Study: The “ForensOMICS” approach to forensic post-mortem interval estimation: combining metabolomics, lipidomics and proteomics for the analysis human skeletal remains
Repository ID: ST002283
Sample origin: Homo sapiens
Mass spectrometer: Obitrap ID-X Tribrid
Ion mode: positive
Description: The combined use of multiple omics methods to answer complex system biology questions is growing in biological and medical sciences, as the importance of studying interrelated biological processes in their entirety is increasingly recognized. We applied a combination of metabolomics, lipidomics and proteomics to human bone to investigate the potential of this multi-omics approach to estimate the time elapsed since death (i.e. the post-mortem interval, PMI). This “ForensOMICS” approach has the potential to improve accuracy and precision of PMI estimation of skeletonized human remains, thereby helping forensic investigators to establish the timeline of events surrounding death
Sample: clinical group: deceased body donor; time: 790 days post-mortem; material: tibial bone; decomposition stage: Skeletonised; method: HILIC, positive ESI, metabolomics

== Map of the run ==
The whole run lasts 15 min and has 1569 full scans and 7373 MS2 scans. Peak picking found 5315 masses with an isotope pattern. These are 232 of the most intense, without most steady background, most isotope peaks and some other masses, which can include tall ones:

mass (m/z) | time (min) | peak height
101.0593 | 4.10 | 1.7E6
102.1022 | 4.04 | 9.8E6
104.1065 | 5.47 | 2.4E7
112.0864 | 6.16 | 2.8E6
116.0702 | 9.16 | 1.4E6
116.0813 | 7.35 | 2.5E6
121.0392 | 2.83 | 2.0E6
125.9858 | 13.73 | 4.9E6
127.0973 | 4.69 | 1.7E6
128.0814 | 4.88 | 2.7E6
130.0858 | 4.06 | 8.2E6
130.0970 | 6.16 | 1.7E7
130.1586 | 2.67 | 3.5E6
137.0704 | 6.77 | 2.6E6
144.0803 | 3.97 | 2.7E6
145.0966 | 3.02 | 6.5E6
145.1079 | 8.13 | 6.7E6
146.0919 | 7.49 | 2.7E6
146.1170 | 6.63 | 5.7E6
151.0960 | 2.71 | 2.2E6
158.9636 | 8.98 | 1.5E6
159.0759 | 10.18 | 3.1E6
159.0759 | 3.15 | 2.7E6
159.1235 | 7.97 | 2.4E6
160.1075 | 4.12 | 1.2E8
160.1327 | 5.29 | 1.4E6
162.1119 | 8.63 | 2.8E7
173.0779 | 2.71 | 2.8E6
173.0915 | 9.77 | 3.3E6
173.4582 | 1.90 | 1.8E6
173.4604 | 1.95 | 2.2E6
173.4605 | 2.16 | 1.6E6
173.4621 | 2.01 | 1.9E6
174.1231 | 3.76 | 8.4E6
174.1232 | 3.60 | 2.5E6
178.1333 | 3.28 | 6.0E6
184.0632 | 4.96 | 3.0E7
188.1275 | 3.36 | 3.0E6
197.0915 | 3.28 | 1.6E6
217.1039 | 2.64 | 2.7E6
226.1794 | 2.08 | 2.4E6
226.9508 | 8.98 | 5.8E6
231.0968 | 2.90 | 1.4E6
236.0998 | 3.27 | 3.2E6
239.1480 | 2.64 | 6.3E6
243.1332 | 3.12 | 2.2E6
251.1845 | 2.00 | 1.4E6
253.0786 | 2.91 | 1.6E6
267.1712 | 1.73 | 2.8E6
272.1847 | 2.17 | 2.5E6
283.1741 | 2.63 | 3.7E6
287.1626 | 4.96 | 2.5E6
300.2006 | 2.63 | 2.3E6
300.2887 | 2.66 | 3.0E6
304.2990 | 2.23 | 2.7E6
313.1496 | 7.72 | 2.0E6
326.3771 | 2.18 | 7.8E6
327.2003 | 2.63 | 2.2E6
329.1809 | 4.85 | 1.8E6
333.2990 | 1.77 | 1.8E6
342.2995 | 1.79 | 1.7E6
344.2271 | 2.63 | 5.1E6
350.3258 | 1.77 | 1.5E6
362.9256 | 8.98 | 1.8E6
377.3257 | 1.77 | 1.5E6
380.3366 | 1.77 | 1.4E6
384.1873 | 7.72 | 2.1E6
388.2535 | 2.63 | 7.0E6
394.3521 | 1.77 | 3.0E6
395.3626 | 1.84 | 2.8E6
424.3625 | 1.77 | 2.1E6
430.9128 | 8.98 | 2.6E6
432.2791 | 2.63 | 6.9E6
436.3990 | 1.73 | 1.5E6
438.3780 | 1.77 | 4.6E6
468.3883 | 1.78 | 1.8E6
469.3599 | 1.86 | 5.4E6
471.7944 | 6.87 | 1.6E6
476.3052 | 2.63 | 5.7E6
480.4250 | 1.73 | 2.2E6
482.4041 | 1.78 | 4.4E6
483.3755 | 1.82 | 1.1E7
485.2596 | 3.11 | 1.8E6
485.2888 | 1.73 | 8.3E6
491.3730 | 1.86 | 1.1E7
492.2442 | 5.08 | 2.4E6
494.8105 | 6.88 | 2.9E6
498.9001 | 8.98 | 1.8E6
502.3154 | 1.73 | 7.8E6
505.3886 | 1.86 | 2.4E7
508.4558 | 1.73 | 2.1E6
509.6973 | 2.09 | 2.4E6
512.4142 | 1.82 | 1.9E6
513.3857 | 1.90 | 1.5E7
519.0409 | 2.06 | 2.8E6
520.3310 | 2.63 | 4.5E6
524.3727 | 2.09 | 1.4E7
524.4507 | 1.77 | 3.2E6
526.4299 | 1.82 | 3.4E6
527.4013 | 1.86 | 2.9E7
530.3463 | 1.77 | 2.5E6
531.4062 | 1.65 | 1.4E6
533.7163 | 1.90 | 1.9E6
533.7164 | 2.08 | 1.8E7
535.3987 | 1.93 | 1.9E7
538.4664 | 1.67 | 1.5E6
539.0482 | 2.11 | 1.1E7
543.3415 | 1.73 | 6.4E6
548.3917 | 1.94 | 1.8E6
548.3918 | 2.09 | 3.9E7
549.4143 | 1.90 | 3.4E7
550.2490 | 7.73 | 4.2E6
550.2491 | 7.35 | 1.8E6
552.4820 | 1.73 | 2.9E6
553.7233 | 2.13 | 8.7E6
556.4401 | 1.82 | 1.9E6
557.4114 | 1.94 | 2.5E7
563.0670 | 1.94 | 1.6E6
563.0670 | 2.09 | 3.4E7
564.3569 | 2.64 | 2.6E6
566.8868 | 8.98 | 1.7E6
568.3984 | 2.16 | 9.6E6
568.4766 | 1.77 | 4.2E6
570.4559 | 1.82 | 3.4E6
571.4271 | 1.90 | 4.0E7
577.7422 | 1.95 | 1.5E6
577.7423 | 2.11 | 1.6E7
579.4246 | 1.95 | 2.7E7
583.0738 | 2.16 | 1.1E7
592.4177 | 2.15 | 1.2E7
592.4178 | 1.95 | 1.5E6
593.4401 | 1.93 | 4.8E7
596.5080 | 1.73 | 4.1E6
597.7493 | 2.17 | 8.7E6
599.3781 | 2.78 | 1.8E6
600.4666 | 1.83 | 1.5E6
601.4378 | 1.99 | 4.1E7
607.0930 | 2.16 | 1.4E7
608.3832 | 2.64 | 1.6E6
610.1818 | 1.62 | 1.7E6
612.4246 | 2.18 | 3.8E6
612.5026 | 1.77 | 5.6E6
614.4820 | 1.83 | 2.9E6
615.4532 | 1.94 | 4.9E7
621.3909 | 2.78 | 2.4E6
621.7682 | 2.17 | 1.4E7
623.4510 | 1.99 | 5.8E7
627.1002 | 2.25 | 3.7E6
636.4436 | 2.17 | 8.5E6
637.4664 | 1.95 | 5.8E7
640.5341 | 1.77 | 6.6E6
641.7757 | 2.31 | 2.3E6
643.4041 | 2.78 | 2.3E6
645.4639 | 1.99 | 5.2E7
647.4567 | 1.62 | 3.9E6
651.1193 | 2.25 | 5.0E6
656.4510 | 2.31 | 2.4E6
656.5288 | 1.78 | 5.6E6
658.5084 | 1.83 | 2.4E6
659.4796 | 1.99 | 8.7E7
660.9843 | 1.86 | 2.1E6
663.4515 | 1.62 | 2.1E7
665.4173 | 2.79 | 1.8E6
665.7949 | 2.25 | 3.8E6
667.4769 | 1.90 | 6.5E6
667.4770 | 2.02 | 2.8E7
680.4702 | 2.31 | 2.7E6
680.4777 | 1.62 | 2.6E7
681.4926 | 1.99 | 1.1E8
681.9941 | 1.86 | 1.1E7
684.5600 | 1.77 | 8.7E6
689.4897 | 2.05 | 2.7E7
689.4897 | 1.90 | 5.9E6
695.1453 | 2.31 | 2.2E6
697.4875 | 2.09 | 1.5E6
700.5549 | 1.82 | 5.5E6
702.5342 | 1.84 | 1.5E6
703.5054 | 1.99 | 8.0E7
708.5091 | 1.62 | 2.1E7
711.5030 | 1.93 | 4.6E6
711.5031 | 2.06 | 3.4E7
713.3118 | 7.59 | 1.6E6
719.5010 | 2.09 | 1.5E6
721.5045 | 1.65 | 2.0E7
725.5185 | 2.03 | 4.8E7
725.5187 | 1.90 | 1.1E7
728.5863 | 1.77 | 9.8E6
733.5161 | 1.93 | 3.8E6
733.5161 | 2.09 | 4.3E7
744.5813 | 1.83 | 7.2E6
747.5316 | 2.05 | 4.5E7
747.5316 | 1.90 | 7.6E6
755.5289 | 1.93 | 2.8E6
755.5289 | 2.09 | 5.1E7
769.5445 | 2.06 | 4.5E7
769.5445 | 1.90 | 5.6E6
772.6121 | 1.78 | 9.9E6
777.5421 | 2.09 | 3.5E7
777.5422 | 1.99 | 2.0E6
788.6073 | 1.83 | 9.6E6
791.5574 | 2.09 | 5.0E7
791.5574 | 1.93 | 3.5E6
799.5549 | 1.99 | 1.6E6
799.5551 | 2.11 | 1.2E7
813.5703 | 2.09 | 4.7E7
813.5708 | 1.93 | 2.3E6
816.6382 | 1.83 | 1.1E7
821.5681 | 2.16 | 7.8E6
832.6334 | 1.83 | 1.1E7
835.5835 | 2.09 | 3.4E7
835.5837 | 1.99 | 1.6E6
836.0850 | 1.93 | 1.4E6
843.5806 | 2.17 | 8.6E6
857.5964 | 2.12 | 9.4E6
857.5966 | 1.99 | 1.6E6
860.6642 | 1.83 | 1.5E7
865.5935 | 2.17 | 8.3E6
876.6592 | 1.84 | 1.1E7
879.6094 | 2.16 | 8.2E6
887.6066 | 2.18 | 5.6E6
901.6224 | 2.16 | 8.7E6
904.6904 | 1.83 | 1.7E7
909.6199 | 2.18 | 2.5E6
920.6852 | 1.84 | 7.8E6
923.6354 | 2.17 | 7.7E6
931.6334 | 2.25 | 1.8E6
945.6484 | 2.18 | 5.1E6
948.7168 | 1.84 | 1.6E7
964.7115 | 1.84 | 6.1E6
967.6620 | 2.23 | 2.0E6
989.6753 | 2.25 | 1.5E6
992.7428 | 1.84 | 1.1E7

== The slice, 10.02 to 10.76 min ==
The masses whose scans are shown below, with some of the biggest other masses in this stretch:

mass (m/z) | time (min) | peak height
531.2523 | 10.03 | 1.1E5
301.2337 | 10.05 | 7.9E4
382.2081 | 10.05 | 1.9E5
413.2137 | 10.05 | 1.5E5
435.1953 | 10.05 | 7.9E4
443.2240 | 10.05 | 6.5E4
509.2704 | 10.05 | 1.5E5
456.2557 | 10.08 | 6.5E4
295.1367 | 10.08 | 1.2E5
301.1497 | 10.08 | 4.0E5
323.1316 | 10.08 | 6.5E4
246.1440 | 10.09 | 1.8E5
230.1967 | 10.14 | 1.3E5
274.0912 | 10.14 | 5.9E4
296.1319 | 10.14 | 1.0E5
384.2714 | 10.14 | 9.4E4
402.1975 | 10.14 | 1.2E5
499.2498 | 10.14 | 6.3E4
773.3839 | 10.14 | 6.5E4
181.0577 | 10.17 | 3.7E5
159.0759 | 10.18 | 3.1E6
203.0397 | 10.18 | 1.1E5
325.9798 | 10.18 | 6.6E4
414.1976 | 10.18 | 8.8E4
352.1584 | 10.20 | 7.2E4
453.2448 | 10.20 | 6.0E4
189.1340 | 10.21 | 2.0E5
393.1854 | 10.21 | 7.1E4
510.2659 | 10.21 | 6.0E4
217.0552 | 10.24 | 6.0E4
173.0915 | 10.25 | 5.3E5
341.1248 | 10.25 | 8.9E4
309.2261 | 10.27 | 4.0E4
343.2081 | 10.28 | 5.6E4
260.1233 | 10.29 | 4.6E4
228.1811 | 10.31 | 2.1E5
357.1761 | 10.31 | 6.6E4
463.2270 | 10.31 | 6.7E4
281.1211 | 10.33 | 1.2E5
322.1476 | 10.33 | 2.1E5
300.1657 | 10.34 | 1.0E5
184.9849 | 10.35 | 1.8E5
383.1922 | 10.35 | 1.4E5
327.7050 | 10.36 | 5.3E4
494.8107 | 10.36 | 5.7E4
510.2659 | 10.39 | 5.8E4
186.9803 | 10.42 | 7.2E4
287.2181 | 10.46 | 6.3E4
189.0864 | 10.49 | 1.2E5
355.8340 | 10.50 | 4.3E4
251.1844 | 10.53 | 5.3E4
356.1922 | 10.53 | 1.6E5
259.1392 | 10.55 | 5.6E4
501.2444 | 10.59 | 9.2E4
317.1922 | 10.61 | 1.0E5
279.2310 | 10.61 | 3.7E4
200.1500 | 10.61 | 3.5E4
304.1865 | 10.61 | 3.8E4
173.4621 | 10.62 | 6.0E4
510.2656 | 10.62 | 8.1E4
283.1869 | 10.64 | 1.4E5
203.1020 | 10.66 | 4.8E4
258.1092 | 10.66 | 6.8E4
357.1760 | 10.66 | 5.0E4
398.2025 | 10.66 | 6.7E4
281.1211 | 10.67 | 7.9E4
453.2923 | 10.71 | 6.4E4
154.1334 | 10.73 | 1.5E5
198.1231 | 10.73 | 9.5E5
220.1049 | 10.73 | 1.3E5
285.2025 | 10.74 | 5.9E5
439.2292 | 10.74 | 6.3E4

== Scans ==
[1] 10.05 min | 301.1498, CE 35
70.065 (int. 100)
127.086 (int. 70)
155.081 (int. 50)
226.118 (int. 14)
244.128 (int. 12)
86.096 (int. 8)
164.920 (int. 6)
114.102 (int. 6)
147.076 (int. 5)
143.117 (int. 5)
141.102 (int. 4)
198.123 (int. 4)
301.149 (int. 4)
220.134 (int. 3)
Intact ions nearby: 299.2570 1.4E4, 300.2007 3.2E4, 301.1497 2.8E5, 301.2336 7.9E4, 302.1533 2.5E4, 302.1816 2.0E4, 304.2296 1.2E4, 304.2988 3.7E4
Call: C12H21N4O5+; most likely C12H20N4O5 as [M+H]+. No structure assigned. (p = 0.97). Class: Polypeptides.
Peak assignments: 301.149: C12H21N4O5+ (precursor); 244.128: C10H18N3O4+; 226.118: C10H16N3O3+; 198.123: C9H16N3O2+; 155.081: C7H11N2O2+; 147.076: C5H11N2O3+; 143.117: C7H15N2O+; 141.102: C7H13N2O+; 127.086: C6H11N2O+; 114.102: C5H12N3+; 86.096: C5H12N+; 70.065: C4H8N+
Chance of each structure for C12H20N4O5 [M+H]+: CC(NC(=O)C1CCCN1C(=O)CN)C(=O)NCC(=O)O (in silico) 14%; other 86%

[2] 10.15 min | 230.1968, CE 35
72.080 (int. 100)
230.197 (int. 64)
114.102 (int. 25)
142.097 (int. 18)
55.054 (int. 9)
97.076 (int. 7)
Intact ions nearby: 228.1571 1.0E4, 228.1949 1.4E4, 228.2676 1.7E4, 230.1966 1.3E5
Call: C10H24N5O+; most likely C10H23N5O as [M+H]+. No structure assigned. (p = 0.99). Class: Carboxylic acids and derivatives.
Peak assignments: 230.197: C10H24N5O+ (precursor); 142.097: C6H12N3O+; 114.102: C5H12N3+; 97.076: C5H9N2+; 72.080: C4H10N+; 55.054: C4H7+
Chance of each structure for C10H23N5O [M+H]+: CC(C)C(N)C(=O)NCCCCNC(=N)N (in silico) 15%; CC(C)C(NC(=O)C(N)CCCN)C(=N)N 4%; N=C(NCCCCN)NCCCCNC=O (in silico) 3%; other 78%

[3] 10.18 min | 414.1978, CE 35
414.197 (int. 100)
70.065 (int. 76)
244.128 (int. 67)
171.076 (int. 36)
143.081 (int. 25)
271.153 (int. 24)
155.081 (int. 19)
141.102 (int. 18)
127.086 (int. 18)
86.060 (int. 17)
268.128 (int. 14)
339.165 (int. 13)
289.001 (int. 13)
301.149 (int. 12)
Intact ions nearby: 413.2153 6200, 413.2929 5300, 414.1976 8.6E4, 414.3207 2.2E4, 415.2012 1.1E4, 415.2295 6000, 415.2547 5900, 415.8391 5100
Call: C17H28N5O7+; most likely C17H27N5O7 as [M+H]+. No structure assigned. (p = 0.92). Class: Polypeptides.
Peak assignments: 414.197: C17H28N5O7+ (precursor); 339.165: C15H23N4O5+; 301.149: C12H21N4O5+; 268.128: C12H18N3O4+; 244.128: C10H18N3O4+; 171.076: C7H11N2O3+; 155.081: C7H11N2O2+; 143.081: C6H11N2O2+; 141.102: C7H13N2O+; 127.086: C6H11N2O+; 86.060: C4H8NO+; 70.065: C4H8N+
Chance of each structure for C17H27N5O7 [M+H]+: CC(NC(=O)C1CCCN1C(=O)CNC(=O)C1CC(O)CN1)C(=O)NCC(=O)O (in silico) 17%; other 83%

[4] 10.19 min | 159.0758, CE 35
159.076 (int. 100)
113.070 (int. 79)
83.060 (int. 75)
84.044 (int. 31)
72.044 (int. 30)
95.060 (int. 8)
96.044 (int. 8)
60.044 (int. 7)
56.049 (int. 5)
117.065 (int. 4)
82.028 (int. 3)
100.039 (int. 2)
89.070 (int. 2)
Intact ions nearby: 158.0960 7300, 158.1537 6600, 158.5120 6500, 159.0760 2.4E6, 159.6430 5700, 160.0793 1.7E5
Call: Neutral formula C6H10N2O3 ([M+H]+); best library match 5-hydroxyectoine, SMILES CC1=NC(C(=O)O)C(O)CN1. Compound class: Carboxylic acids and derivatives.
Peak assignments: 159.076: C6H11N2O3+ (precursor); 117.065: C4H9N2O2+; 113.070: C5H9N2O+; 100.039: C4H6NO2+; 96.044: C5H6NO+; 95.060: C5H7N2+; 89.070: C3H9N2O+; 84.044: C4H6NO+; 83.060: C4H7N2+; 72.044: C3H6NO+; 60.044: C2H6NO+; 56.049: C3H6N+

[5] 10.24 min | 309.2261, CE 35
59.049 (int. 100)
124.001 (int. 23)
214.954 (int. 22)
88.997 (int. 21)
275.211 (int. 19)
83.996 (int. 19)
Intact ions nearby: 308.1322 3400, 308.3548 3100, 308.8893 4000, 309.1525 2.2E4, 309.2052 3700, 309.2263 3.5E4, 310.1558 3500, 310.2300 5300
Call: Tentative composition C15H33O6+.

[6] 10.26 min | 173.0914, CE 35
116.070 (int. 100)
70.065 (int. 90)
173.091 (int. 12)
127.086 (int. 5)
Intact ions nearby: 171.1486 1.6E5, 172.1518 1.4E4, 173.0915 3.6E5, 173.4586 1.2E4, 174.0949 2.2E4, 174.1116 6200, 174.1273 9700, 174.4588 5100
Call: Ion formula C7H13N2O3+; adduct and structure open. (p = 1.00). Class: Carboxylic acids and derivatives. May be an in-source fragment.
Peak assignments: 173.091: C7H13N2O3+ (precursor); 127.086: C6H11N2O+; 116.070: C5H10NO2+; 70.065: C4H8N+

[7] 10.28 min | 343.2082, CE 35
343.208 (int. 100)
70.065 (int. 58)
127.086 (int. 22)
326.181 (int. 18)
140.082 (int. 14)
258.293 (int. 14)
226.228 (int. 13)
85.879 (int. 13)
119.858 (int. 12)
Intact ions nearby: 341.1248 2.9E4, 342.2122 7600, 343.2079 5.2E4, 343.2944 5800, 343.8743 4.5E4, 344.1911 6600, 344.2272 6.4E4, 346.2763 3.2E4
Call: C14H27N6O4+; most likely C14H26N6O4 as [M+H]+. No structure assigned. This scan alone may not settle the call. (p = 0.77).
Peak assignments: 343.208: C14H27N6O4+ (precursor); 326.181: C14H24N5O4+; 140.082: C6H10N3O+; 127.086: C6H11N2O+; 70.065: C4H8N+

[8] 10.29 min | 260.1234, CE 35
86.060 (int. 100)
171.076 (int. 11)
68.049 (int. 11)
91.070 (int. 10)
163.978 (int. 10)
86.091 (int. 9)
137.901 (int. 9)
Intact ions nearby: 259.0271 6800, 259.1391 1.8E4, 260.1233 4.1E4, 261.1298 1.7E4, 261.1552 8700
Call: Ion formula C10H18N3O5+; adduct and structure open. (p = 1.00). Class: Carboxylic acids and derivatives. May be an in-source fragment.
Peak assignments: 171.076: C7H11N2O3+; 86.060: C4H8NO+; 68.049: C4H6N+

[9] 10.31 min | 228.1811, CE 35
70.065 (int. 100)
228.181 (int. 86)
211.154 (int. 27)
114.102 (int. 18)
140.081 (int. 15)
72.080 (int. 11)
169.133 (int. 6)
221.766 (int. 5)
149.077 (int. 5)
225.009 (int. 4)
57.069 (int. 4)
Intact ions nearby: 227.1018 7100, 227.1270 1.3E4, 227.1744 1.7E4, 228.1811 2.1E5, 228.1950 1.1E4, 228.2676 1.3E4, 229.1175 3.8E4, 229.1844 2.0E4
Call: C10H22N5O+; most likely C10H21N5O as [M+H]+. No structure assigned. (p = 0.98). Class: Carboxylic acids and derivatives.
Peak assignments: 228.181: C10H22N5O+ (precursor); 211.154: C10H19N4O+; 169.133: C9H17N2O+; 140.081: C6H10N3O+; 114.102: C5H12N3+; 72.080: C4H10N+; 70.065: C4H8N+; 57.069: C4H9+
Chance of each structure for C10H21N5O [M+H]+: N=C(N)NCCCCNC(=O)C1CCCN1 (in silico) 16%; other 84%

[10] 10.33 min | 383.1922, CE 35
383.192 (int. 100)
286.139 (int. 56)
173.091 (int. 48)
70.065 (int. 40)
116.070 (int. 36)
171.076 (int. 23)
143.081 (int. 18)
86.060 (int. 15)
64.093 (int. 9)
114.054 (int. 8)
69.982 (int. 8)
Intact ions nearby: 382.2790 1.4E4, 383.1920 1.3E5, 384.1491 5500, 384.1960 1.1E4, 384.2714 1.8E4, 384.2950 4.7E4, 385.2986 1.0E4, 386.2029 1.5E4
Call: C17H27N4O6+; most likely C17H26N4O6 as [M+H]+. No structure assigned. (p = 0.96).
Peak assignments: 383.192: C17H27N4O6+ (precursor); 286.139: C12H20N3O5+; 173.091: C7H13N2O3+; 171.076: C7H11N2O3+; 143.081: C6H11N2O2+; 116.070: C5H10NO2+; 114.054: C5H8NO2+; 86.060: C4H8NO+; 70.065: C4H8N+
Chance of each structure for C17H26N4O6 [M+H]+: O=C(O)C1CCCN1C(=O)CNC(=O)C1CC(O)CN1C(=O)C1CCCN1 (in silico) 20%; other 80%

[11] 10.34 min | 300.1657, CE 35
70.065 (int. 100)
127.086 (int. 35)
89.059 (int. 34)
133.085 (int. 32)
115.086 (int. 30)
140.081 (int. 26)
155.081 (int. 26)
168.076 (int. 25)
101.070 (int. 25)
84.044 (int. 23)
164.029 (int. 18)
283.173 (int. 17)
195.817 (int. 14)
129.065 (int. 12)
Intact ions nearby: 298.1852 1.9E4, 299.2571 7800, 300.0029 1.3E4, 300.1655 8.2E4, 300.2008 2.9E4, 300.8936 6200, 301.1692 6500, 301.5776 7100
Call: C12H22N5O4+; most likely C12H21N5O4 as [M+H]+. No structure assigned. (p = 0.98).
Peak assignments: 168.076: C7H10N3O2+; 155.081: C7H11N2O2+; 140.081: C6H10N3O+; 133.085: C6H13O3+; 129.065: C5H9N2O2+; 127.086: C6H11N2O+; 115.086: C5H11N2O+; 101.070: C4H9N2O+; 89.059: C4H9O2+; 84.044: C4H6NO+; 70.065: C4H8N+
Chance of each structure for C12H21N5O4 [M+H]+: NC(=O)CCC(N)C(=O)NCC(=O)N1CCCC1C(N)=O (in silico) 14%; NCC(=O)NC(CCC(N)=O)C(=O)N1CCCC1C(N)=O (in silico) 3%; other 83%

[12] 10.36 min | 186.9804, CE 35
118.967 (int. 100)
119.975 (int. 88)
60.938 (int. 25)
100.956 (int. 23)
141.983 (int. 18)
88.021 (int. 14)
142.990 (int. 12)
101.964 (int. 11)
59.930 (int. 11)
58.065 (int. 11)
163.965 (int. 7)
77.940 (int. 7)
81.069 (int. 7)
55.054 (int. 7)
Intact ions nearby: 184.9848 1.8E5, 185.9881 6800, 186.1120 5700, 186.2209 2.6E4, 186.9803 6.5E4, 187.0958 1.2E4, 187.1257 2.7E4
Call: Likely inorganic or metal-containing ion. (p = 0.80)

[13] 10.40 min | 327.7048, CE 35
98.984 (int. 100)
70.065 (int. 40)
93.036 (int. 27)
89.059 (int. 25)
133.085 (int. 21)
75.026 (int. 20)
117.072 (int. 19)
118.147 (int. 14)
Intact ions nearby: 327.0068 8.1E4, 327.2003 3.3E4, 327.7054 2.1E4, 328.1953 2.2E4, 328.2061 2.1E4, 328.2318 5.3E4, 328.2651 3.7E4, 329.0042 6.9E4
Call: No confident match or formula. The spectrum may be mixed.

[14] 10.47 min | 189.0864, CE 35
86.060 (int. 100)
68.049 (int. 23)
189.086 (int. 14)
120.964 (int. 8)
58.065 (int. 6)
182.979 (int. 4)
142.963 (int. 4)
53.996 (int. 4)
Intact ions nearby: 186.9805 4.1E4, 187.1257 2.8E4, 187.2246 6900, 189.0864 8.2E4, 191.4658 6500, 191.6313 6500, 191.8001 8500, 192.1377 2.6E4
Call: C7H13N2O4+; most likely C7H12N2O4 as [M+H]+. No structure assigned. (p = 0.99). Class: Carboxylic acids and derivatives.
Peak assignments: 189.086: C7H13N2O4+ (precursor); 86.060: C4H8NO+; 68.049: C4H6N+; 58.065: C3H8N+
Chance of each structure for C7H12N2O4 [M+H]+: O=C(O)CNC(=O)C1CC(O)CN1 46%; other 54%

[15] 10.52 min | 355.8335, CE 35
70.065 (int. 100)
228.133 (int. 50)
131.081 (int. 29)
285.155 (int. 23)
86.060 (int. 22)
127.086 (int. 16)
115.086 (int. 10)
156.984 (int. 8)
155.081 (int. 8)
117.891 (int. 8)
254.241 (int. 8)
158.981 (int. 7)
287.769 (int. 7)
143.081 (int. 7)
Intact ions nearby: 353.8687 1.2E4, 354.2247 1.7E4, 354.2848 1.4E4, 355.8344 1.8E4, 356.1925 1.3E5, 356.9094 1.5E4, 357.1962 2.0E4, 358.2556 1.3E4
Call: No annotation. The spectrum may be mixed.

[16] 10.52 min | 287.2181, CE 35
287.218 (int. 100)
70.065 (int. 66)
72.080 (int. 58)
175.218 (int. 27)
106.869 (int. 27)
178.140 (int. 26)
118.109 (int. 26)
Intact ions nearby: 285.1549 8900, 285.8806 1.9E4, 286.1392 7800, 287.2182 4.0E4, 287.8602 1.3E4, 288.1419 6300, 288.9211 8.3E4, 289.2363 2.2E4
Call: C12H27N6O2+; most likely C12H26N6O2 as [M+H]+. No structure assigned. (p = 0.80). Class: Carboxylic acids and derivatives. This scan alone may not settle the call.
Peak assignments: 287.218: C12H27N6O2+ (precursor); 72.080: C4H10N+; 70.065: C4H8N+
Chance of each structure for C12H26N6O2 [M+H]+: CC(C)C(NC(=O)CN)C(=O)NCCCCN=C(N)N (in silico) 14%; other 86%

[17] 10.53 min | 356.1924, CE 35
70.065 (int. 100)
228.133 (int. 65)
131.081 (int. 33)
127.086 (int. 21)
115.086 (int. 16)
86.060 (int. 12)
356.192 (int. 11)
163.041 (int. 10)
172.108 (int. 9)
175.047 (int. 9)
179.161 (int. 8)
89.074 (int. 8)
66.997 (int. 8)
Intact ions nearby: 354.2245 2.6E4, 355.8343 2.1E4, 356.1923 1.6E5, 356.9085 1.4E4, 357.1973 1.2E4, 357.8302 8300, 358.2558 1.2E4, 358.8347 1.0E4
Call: C15H26N5O5+; most likely C15H25N5O5 as [M+H]+. No structure assigned. (p = 0.95). Class: Polypeptides.
Peak assignments: 356.192: C15H26N5O5+ (precursor); 228.133: C10H18N3O3+; 172.108: C7H14N3O2+; 131.081: C5H11N2O2+; 127.086: C6H11N2O+; 115.086: C5H11N2O+; 86.060: C4H8NO+; 70.065: C4H8N+

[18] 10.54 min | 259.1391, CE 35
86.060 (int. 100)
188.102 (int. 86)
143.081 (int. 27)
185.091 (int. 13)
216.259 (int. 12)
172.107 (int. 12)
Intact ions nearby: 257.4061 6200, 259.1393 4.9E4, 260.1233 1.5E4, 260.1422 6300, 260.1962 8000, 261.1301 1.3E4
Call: C10H19N4O4+; most likely C10H18N4O4 as [M+H]+. No structure assigned. (p = 0.98). Class: Carboxylic acids and derivatives.
Peak assignments: 188.102: C7H14N3O3+; 185.091: C8H13N2O3+; 172.107: C7H14N3O2+; 143.081: C6H11N2O2+; 86.060: C4H8NO+
Chance of each structure for C10H18N4O4 [M+H]+: CC(N)C(=O)N1CC(O)CC1C(=O)NCC(N)=O (in silico) 23%; other 77%

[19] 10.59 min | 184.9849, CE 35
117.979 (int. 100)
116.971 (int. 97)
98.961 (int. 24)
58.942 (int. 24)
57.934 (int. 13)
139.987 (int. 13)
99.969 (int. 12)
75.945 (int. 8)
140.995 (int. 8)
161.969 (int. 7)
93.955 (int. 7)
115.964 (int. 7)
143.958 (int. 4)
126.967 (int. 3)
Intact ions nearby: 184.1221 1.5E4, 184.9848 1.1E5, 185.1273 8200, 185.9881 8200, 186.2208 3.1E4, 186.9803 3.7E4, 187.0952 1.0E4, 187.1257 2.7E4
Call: Likely inorganic or metal-containing ion. (p = 0.80)

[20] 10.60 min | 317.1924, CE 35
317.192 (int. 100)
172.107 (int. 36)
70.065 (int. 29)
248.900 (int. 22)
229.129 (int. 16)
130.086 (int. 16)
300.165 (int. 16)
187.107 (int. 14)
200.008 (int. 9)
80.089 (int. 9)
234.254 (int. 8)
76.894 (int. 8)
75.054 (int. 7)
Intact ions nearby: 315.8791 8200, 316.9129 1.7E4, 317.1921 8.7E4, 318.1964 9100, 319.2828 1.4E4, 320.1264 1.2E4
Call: C12H25N6O4+; most likely C12H24N6O4 as [M+H]+. No structure assigned. This scan alone may not settle the call. (p = 0.74).
Peak assignments: 317.192: C12H25N6O4+ (precursor); 300.165: C12H22N5O4+; 229.129: C9H17N4O3+; 187.107: C8H15N2O3+; 172.107: C7H14N3O2+; 130.086: C6H12NO2+; 75.054: C2H7N2O+; 70.065: C4H8N+

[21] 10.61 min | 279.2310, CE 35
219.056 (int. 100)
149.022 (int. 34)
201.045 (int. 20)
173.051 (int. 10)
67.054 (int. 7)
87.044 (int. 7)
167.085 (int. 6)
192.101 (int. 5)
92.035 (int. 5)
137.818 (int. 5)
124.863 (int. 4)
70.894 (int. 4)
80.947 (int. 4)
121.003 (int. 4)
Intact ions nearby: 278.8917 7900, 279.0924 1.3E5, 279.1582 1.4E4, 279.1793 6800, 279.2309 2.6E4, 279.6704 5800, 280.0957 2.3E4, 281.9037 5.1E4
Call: Tentative composition C18H31O2+. Another ion of the same compound would help confirm this. The spectrum may be mixed.

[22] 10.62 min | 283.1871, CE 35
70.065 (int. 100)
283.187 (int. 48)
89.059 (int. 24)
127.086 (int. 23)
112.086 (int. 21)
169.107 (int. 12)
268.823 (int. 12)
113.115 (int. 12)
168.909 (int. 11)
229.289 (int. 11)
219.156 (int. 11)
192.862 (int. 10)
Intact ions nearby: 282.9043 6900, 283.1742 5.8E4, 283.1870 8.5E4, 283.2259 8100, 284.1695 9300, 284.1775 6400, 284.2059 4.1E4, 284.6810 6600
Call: C12H23N6O2+; most likely C12H22N6O2 as [M+H]+. No structure assigned. (p = 0.82). Class: Carboxylic acids and derivatives.
Peak assignments: 283.187: C12H23N6O2+ (precursor); 219.156: C7H19N6O2+; 169.107: C7H13N4O+; 127.086: C6H11N2O+; 112.086: C5H10N3+; 70.065: C4H8N+

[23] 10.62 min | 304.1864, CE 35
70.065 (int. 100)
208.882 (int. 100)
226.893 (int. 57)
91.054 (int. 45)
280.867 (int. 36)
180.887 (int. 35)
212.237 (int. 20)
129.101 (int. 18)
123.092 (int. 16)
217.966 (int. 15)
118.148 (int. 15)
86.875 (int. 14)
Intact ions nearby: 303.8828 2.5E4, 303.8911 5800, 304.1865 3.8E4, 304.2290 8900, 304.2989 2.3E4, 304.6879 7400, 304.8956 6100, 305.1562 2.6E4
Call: Not annotated. The spectrum may be mixed.

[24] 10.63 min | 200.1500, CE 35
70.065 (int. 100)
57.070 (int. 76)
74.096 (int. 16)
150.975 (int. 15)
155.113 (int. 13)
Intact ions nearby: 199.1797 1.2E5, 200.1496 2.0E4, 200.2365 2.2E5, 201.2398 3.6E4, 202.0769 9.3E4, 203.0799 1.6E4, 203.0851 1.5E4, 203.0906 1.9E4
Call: Tentative composition C8H18N5O+. (p = 0.51) The spectrum may be mixed.
Peak assignments: 74.096: C4H12N+; 70.065: C4H8N+; 57.070: C4H9+

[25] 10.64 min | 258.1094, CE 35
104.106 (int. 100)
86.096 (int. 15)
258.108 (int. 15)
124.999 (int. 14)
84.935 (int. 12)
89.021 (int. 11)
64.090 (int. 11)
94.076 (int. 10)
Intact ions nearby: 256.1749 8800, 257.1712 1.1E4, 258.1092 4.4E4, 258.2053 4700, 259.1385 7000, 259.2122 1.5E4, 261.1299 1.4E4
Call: Tentative formulas, best first: C8H21NO6P+, score 0.38.

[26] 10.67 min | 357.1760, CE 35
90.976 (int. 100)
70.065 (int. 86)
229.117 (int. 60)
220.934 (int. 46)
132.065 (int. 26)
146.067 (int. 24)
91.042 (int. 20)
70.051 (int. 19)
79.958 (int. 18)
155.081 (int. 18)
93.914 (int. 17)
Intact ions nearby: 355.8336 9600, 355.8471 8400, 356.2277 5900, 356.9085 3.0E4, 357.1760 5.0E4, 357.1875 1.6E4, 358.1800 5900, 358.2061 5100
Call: Ion formula C15H25N4O6+; adduct and structure open. This scan alone may not settle the call.

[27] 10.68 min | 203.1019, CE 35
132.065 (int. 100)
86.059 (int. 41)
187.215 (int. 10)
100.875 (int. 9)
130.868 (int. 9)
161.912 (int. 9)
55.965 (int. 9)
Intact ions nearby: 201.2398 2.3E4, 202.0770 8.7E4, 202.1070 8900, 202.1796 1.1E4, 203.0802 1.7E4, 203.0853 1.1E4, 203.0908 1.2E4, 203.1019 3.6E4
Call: Tentatively H-Ala-Hyp-OH, CC(N)C(=O)N1CC(O)CC1C(=O)O or a related isomer (C8H14N2O4, [M+H]+). (p = 0.61) Class: Carboxylic acids and derivatives. The spectrum may be mixed.
Peak assignments: 132.065: C5H10NO3+; 86.059: C4H8NO+

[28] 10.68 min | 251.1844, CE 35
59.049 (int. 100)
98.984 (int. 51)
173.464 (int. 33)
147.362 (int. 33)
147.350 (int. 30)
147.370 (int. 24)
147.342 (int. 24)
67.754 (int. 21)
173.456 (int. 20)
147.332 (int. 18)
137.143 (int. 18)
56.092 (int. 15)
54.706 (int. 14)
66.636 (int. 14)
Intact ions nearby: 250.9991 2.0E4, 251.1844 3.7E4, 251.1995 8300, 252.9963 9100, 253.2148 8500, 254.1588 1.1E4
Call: Tentative composition C12H27O5+. Much of the strong signal is not assigned to this ion.

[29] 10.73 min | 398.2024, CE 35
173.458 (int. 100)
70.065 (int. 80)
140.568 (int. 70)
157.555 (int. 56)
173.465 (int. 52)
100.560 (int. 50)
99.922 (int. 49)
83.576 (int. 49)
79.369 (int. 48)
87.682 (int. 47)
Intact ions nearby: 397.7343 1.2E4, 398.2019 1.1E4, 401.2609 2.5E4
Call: Tentative composition C17H28N5O6+. Another ion of the same compound would help confirm this. Much of the strong signal is not assigned to this ion. The spectrum may be mixed.

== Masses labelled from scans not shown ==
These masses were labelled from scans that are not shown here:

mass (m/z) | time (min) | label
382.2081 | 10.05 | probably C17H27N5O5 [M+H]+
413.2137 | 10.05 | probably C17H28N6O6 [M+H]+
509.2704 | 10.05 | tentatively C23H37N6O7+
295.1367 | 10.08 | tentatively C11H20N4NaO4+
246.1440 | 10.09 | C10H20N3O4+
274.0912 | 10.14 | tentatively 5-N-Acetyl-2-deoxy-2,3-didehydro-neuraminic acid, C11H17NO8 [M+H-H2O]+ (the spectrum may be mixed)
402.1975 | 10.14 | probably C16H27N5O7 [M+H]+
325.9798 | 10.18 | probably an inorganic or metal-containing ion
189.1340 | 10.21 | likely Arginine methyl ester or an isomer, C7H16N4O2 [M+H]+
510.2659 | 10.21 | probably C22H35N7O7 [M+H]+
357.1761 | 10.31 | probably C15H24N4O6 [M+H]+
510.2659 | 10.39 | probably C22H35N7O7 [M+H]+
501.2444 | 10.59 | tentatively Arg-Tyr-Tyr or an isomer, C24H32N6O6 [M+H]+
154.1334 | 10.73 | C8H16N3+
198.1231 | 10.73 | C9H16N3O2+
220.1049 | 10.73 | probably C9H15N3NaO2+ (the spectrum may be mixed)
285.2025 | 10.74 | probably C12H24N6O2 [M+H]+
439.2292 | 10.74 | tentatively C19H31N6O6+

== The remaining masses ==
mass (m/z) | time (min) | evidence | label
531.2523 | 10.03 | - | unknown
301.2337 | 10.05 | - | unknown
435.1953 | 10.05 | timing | probably [M+Na]+ of the molecule that gives 413.2137 (C17H28N6O6)
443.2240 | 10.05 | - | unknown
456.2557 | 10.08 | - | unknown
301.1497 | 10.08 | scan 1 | probably C12H20N4O5 [M+H]+
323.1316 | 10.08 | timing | probably [M+Na]+ of the molecule that gives 301.1497 (C12H20N4O5)
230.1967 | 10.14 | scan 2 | probably C10H23N5O [M+H]+
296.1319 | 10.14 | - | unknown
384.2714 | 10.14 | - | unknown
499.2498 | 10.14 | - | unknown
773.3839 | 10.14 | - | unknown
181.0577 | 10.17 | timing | probably [M+Na]+ of the molecule that gives 159.0759 (putatively 5-hydroxyectoine)
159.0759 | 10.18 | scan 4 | putatively 5-hydroxyectoine, C6H10N2O3 [M+H]+
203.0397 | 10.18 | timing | probably [M+2Na-H]+ of the molecule that gives 159.0759 (putatively 5-hydroxyectoine)
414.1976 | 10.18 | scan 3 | probably C17H27N5O7 [M+H]+
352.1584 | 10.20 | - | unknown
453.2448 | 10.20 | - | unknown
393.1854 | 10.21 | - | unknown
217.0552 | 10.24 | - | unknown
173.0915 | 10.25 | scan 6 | C7H13N2O3+
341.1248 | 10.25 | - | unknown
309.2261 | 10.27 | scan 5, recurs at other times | tentatively C15H33O6+ (perhaps background, or a peak's tail)
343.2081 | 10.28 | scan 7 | probably C14H26N6O4 [M+H]+
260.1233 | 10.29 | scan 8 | C10H18N3O5+
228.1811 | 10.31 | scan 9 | probably C10H21N5O [M+H]+
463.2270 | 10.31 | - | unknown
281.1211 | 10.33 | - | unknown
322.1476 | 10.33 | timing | probably [M+Na]+ of the molecule that gives 300.1657 (C12H21N5O4)
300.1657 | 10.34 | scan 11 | probably C12H21N5O4 [M+H]+
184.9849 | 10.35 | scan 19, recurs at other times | probably an inorganic or metal-containing ion (perhaps background, or a peak's tail)
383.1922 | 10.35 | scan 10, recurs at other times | probably C17H26N4O6 [M+H]+ (perhaps background, or a peak's tail)
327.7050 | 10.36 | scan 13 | unknown
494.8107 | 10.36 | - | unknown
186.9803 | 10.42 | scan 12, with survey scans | probably an isotope peak of 184.9849
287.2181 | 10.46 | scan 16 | probably C12H26N6O2 [M+H]+
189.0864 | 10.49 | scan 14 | probably C7H12N2O4 [M+H]+
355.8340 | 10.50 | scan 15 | unknown
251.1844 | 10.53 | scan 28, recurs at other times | tentatively C12H27O5+ (the spectrum may be mixed) (perhaps background, or a peak's tail)
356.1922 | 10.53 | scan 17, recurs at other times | probably C15H25N5O5 [M+H]+ (perhaps background, or a peak's tail)
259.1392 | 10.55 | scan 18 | probably C10H18N4O4 [M+H]+
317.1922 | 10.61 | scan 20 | probably C12H24N6O4 [M+H]+
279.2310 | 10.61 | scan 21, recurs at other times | tentatively C18H31O2+ (the spectrum may be mixed) (perhaps background, or a peak's tail)
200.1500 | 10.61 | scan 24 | tentatively C8H18N5O+ (the spectrum may be mixed)
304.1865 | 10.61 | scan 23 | unknown
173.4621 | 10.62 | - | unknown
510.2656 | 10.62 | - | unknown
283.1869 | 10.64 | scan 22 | probably C12H22N6O2 [M+H]+
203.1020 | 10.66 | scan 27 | tentatively H-Ala-Hyp-OH or an isomer, C8H14N2O4 [M+H]+ (the spectrum may be mixed)
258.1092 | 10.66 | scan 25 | unknown
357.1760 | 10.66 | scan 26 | probably C15H25N4O6+
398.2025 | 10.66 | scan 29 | tentatively C17H28N5O6+ (the spectrum may be mixed)
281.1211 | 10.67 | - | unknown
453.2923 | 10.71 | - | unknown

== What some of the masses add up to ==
- At 10.05 min, 2 masses probably come from one molecule, C17H28N6O6: 413.2137 [M+H]+ and 435.1953 [M+Na]+.
- At 10.08 min, 2 masses probably come from one molecule, C12H20N4O5: 301.1497 [M+H]+ and 323.1316 [M+Na]+.
- At 10.18 min, 3 masses probably come from one molecule, putatively 5-hydroxyectoine (C6H10N2O3): 159.0759 [M+H]+, 181.0577 [M+Na]+ and 203.0397 [M+2Na-H]+.
- At 10.34 min, 2 masses probably come from one molecule, C12H21N5O4: 300.1657 [M+H]+ and 322.1476 [M+Na]+.